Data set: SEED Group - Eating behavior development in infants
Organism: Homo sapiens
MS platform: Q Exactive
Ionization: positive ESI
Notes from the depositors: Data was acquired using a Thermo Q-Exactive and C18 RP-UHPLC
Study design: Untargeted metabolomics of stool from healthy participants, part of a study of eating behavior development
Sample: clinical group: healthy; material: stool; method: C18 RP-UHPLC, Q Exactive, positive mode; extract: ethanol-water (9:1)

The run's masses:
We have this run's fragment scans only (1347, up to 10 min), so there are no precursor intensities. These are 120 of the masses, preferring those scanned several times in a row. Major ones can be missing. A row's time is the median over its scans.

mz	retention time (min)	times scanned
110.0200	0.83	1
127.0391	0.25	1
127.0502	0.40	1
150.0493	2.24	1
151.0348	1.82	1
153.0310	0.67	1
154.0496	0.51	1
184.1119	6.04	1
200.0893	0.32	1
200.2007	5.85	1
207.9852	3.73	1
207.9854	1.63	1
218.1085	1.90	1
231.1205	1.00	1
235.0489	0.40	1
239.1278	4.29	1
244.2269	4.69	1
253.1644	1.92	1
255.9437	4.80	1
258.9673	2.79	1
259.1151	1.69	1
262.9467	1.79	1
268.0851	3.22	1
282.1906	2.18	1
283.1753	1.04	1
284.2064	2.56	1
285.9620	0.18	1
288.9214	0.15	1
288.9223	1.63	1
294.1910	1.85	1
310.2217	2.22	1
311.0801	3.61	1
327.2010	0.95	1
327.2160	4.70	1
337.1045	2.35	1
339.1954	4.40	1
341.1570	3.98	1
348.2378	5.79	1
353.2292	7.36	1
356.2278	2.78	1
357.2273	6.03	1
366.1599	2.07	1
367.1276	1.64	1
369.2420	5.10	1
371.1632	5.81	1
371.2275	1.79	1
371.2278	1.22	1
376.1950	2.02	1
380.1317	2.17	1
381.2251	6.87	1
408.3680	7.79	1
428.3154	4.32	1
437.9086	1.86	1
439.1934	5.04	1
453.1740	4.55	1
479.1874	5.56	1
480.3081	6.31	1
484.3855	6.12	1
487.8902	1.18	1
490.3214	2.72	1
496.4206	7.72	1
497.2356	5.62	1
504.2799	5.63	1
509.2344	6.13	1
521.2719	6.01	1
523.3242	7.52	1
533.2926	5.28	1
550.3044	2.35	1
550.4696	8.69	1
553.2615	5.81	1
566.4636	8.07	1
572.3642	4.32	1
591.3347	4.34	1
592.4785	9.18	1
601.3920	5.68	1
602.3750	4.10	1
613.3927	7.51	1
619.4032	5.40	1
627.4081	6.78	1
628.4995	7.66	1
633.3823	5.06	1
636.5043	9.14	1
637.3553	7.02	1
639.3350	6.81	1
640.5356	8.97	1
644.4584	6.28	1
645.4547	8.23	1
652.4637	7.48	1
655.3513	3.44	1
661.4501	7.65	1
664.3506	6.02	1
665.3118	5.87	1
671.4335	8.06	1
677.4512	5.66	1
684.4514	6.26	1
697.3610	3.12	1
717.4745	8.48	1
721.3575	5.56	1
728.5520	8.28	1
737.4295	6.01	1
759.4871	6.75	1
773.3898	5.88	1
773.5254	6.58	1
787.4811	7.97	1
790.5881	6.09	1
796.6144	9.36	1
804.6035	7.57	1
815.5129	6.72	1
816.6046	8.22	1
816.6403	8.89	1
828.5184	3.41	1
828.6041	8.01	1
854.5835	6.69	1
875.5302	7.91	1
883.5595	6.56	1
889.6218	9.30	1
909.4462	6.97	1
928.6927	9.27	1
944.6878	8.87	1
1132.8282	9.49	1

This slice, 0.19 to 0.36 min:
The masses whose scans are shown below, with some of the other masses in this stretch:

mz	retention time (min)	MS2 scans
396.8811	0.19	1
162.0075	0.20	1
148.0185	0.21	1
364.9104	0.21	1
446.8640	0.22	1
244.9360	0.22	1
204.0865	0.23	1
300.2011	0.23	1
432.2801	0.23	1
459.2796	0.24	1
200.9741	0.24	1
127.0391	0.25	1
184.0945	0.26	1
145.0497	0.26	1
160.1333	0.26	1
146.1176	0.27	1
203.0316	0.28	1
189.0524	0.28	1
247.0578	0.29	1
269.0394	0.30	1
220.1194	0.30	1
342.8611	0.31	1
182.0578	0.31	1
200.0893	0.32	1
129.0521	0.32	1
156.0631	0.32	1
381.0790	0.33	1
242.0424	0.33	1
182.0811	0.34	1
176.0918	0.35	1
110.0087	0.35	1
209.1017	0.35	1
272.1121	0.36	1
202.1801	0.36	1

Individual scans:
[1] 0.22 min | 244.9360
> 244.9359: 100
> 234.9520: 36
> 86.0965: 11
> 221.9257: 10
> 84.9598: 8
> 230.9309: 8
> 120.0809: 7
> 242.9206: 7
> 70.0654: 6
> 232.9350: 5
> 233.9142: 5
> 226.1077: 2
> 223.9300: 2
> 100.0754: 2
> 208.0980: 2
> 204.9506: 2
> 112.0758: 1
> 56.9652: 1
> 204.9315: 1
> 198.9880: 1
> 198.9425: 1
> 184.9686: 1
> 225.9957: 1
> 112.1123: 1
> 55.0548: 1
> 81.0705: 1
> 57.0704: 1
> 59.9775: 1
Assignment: Reads as inorganic or metal-containing ion. Confidence 0.80.

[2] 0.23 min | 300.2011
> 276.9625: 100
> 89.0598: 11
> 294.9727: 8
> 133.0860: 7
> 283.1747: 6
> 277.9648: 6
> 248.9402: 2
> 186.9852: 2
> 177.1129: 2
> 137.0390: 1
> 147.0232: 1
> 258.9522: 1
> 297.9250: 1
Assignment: Ion formula probably C12H30NO7+. A better scan would help confirm this. Some main peaks are unassigned, so the spectrum may be mixed.

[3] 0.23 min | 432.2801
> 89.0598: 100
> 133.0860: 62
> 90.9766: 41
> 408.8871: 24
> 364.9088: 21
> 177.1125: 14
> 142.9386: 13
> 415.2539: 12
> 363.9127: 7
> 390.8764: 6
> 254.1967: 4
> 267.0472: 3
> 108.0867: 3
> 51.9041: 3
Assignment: Nonaethylene glycol, OCCOCCOCCOCCOCCOCCOCCOCCOCCO; C18H38O10, [M+NH4]+. No standard was run. A better scan would help confirm this. Confidence 0.91.
Annotated peaks: m/z 415.2539 C18H39O10+ (loss of NH3) | m/z 177.1125 C8H17O4+ | m/z 89.0598 C4H9O2+
Candidates for C18H38O10 [M+NH4]+, with the chance of each: Nonaethylene glycol, OCCOCCOCCOCCOCCOCCOCCOCCOCCO 91% | not listed 9%

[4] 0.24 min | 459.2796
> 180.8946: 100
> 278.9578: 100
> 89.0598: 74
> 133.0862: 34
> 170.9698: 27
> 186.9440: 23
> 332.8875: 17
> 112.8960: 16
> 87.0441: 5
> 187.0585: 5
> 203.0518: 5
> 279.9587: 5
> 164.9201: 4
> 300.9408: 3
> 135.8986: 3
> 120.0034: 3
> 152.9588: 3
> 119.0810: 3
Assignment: Ion formula probably C20H43O11+. A better scan would help confirm this. Some main peaks are unassigned, so the spectrum may be mixed.

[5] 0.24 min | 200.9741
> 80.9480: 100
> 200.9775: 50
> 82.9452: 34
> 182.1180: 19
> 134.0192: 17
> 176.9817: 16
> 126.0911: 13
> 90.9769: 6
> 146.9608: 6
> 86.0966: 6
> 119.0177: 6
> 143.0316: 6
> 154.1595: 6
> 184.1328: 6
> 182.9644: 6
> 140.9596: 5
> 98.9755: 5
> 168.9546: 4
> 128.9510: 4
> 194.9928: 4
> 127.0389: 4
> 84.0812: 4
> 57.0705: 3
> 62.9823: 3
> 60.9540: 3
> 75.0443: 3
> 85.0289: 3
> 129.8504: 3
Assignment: Reads as inorganic or metal-containing ion. A better scan would help confirm this. Confidence 0.74.

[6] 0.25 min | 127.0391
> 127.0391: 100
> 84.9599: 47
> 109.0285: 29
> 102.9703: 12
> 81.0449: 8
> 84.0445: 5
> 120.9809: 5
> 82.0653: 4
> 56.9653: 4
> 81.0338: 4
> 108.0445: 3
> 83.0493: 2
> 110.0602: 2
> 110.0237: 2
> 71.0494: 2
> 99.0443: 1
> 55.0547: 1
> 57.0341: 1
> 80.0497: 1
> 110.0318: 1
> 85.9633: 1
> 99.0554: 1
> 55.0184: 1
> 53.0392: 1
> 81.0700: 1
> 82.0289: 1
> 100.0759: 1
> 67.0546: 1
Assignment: Ion formula C6H7O3+; adduct and structure open. A better scan would help confirm this.

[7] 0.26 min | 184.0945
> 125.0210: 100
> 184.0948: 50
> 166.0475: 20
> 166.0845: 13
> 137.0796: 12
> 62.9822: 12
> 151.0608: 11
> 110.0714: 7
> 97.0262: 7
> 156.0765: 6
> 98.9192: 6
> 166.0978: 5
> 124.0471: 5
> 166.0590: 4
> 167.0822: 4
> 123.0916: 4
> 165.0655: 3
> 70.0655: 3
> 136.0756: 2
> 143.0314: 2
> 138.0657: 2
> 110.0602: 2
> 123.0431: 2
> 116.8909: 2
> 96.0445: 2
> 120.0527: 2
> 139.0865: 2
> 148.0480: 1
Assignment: Ion formula C7H15NNaO3+; adduct and structure open. A better scan would help confirm this. Confidence 0.92.
Annotated peaks: m/z 184.0948 C7H15NNaO3+ precursor | m/z 166.0845 C7H13NNaO2+ (loss of H2O) | m/z 125.0210 C4H6NaO3+ (loss of C3H9N) | m/z 97.0262 C3H6NaO2+ (loss of C4H9NO)
Candidates for C7H16NO3 [M+Na]+, with the chance of each: Carnitine, C[N+](C)(C)CC(O)CC(=O)O 36% | not listed 64%

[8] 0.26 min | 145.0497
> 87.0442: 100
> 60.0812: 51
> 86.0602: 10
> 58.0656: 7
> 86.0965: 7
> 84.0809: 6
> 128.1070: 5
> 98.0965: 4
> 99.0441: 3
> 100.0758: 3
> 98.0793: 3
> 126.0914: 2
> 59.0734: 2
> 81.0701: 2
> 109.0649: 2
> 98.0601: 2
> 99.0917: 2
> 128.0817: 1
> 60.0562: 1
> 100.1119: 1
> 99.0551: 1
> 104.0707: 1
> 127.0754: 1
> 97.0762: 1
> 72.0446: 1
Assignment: Ion formula C6H9O4+; adduct and structure open. A better scan would help confirm this. Confidence 0.97.
Annotated peaks: m/z 87.0442 C4H7O2+ (loss of C2H2O2)

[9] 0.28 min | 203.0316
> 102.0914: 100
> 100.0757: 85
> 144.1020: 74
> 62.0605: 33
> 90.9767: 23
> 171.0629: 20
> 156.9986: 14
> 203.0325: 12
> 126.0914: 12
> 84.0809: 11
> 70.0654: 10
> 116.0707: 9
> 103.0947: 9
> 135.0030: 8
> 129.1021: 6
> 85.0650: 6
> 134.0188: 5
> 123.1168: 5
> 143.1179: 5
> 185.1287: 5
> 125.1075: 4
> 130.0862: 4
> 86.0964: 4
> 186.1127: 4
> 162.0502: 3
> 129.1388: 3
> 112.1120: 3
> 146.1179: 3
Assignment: Small ions: 70.0654 C4H8N+. No confident formula. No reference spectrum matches.

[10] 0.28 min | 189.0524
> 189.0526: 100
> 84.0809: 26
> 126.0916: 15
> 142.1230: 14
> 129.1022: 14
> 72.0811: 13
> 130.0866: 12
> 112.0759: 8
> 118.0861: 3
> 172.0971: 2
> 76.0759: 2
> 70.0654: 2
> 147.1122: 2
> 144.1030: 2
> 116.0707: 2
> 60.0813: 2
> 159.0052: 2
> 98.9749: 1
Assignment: Small ions: 112.0759 C6H10NO+, 84.0809 C5H10N+, 72.0811 C4H10N+, 70.0654 C4H8N+, 60.0813 C3H10N+. No confident formula. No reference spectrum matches.

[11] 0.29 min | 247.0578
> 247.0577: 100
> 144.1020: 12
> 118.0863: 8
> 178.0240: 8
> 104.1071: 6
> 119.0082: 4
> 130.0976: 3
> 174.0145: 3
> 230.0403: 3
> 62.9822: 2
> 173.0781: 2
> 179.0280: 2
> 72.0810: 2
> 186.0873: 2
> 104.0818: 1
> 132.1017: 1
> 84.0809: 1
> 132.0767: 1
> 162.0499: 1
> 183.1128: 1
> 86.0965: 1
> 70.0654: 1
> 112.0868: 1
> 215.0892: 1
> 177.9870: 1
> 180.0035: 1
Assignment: Small ions: 130.0976 C5H12N3O+, 118.0863 C5H12NO2+, 112.0868 C5H10N3+, 104.0818 C3H10N3O+, 86.0965 C5H12N+, 84.0809 C5H10N+, 72.0810 C4H10N+, 70.0654 C4H8N+. No confident formula. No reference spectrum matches.

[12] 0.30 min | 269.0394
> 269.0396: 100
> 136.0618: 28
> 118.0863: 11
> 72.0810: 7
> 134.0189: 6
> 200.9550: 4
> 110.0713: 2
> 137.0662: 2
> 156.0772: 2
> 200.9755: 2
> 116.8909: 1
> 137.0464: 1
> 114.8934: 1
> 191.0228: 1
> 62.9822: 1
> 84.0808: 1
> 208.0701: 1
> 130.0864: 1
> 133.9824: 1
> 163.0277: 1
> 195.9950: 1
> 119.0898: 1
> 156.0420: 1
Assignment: No confident formula. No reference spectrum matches.

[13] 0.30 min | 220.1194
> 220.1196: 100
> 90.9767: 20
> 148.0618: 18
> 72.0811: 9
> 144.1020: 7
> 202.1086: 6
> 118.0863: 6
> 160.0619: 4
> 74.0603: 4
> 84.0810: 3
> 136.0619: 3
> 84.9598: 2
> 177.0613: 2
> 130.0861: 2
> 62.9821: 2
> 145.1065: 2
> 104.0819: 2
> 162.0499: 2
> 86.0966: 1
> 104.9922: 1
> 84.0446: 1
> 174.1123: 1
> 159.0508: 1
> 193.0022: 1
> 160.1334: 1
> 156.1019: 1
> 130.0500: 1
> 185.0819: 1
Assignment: Ion formula C10H14N5O+; adduct and structure open. A better scan would help confirm this. Confidence 0.97.
Annotated peaks: m/z 220.1196 C10H14N5O+ precursor | m/z 202.1086 C10H12N5+ (loss of H2O) | m/z 185.0819 C10H9N4+ (loss of H2O + NH3) | m/z 160.0619 C7H6N5+ (loss of C3H8O) | m/z 148.0618 C6H6N5+ (loss of C4H8O) | m/z 136.0619 C5H6N5+ (loss of C5H8O) | m/z 104.0819 C3H10N3O+ | m/z 84.0810 C5H10N+ | m/z 84.0446 C4H6NO+ | m/z 74.0603 C3H8NO+ | m/z 72.0811 C4H10N+

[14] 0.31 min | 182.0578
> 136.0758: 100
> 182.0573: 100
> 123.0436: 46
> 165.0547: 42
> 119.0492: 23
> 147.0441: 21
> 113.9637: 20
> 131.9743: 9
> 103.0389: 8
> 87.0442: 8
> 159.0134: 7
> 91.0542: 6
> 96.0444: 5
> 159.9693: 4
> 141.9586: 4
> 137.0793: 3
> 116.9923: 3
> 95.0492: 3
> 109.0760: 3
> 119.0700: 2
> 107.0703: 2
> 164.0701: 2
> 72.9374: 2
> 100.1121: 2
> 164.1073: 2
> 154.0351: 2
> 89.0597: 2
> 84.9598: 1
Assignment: Small ions: 103.0389 C4H7O3+, 96.0444 C5H6NO+, 91.0542 C7H7+, 87.0442 C4H7O2+. No confident formula. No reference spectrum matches.

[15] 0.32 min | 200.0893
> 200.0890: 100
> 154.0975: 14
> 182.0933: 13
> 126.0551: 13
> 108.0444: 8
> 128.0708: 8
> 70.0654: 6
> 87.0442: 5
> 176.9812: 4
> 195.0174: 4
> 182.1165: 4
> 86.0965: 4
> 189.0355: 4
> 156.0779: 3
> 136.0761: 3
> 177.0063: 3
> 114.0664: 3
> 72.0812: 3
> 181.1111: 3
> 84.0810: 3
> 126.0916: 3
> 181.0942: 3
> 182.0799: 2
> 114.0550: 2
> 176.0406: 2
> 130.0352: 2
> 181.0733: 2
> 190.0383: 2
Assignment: Ion formula probably C7H15NNaO4+. This ion alone may not settle the call.

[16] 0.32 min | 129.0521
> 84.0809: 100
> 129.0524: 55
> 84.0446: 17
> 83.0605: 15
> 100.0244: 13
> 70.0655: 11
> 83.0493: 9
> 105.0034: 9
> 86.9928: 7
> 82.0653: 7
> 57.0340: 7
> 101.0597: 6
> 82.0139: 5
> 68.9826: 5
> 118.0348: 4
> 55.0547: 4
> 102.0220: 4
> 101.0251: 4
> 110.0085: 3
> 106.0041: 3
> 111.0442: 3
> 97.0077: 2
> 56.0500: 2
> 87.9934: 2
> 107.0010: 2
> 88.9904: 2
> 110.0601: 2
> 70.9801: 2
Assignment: Small ions: 84.0446 C4H6NO+, 83.0605 C4H7N2+, 57.0340 C3H5O+. No confident formula. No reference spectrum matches.

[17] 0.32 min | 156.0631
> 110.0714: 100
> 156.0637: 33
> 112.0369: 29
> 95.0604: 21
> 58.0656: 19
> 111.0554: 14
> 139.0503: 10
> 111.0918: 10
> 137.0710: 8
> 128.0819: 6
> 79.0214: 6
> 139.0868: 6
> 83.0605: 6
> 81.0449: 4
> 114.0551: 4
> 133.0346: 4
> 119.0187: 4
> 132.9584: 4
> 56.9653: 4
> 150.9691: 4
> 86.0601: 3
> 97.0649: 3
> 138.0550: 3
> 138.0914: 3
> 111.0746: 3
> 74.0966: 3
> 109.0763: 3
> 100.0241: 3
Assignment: Ion formula C5H11NNaO3+; adduct and structure open. This ion alone may not settle the call.

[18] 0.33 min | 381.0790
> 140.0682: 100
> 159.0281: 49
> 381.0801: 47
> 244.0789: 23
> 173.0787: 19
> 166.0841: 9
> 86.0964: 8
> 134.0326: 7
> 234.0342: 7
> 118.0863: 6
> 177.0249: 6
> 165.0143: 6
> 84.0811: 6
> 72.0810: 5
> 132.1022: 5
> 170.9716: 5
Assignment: Ion formula probably C15H18NaO10+. This ion alone may not settle the call.

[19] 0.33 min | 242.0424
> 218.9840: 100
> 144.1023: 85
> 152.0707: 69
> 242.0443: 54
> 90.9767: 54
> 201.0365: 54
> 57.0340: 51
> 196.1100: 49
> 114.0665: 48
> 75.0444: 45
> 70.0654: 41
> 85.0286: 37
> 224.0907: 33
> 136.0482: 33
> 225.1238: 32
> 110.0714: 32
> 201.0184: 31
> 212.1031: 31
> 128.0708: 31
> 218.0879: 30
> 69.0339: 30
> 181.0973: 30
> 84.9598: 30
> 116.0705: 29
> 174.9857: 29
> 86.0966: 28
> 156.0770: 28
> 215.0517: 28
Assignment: Ion formula probably C8H13KNO5+. This ion alone may not settle the call.

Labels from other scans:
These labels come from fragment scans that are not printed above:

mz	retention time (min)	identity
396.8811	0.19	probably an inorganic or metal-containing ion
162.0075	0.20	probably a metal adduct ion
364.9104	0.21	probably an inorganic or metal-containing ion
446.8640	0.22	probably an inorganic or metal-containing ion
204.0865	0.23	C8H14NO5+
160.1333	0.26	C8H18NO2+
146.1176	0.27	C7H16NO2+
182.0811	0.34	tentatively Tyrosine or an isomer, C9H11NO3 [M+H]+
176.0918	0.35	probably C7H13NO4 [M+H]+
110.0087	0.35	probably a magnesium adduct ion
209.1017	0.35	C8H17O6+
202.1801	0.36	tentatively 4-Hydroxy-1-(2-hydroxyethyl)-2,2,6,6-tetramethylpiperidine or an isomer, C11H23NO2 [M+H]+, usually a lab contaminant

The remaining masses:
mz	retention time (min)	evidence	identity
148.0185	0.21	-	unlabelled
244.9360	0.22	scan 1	probably an inorganic or metal-containing ion
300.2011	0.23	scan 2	tentatively C12H30NO7+ (the spectrum may be mixed)
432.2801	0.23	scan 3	likely Nonaethylene glycol, C18H38O10 [M+NH4]+, usually a lab contaminant
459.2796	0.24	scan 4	tentatively C20H43O11+ (the spectrum may be mixed)
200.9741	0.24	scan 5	probably an inorganic or metal-containing ion
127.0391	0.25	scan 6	probably C6H7O3+
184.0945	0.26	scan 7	probably C7H15NNaO3+
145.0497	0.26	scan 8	probably C6H9O4+
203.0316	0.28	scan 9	unlabelled
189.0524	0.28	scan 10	unlabelled
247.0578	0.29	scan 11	unlabelled
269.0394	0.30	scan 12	unlabelled
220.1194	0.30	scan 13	probably C10H14N5O+
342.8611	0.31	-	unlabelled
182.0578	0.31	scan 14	unlabelled
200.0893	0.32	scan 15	tentatively C7H15NNaO4+
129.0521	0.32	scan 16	unlabelled
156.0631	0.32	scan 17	probably C5H11NNaO3+
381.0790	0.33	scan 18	tentatively C15H18NaO10+
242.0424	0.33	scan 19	tentatively C8H13KNO5+
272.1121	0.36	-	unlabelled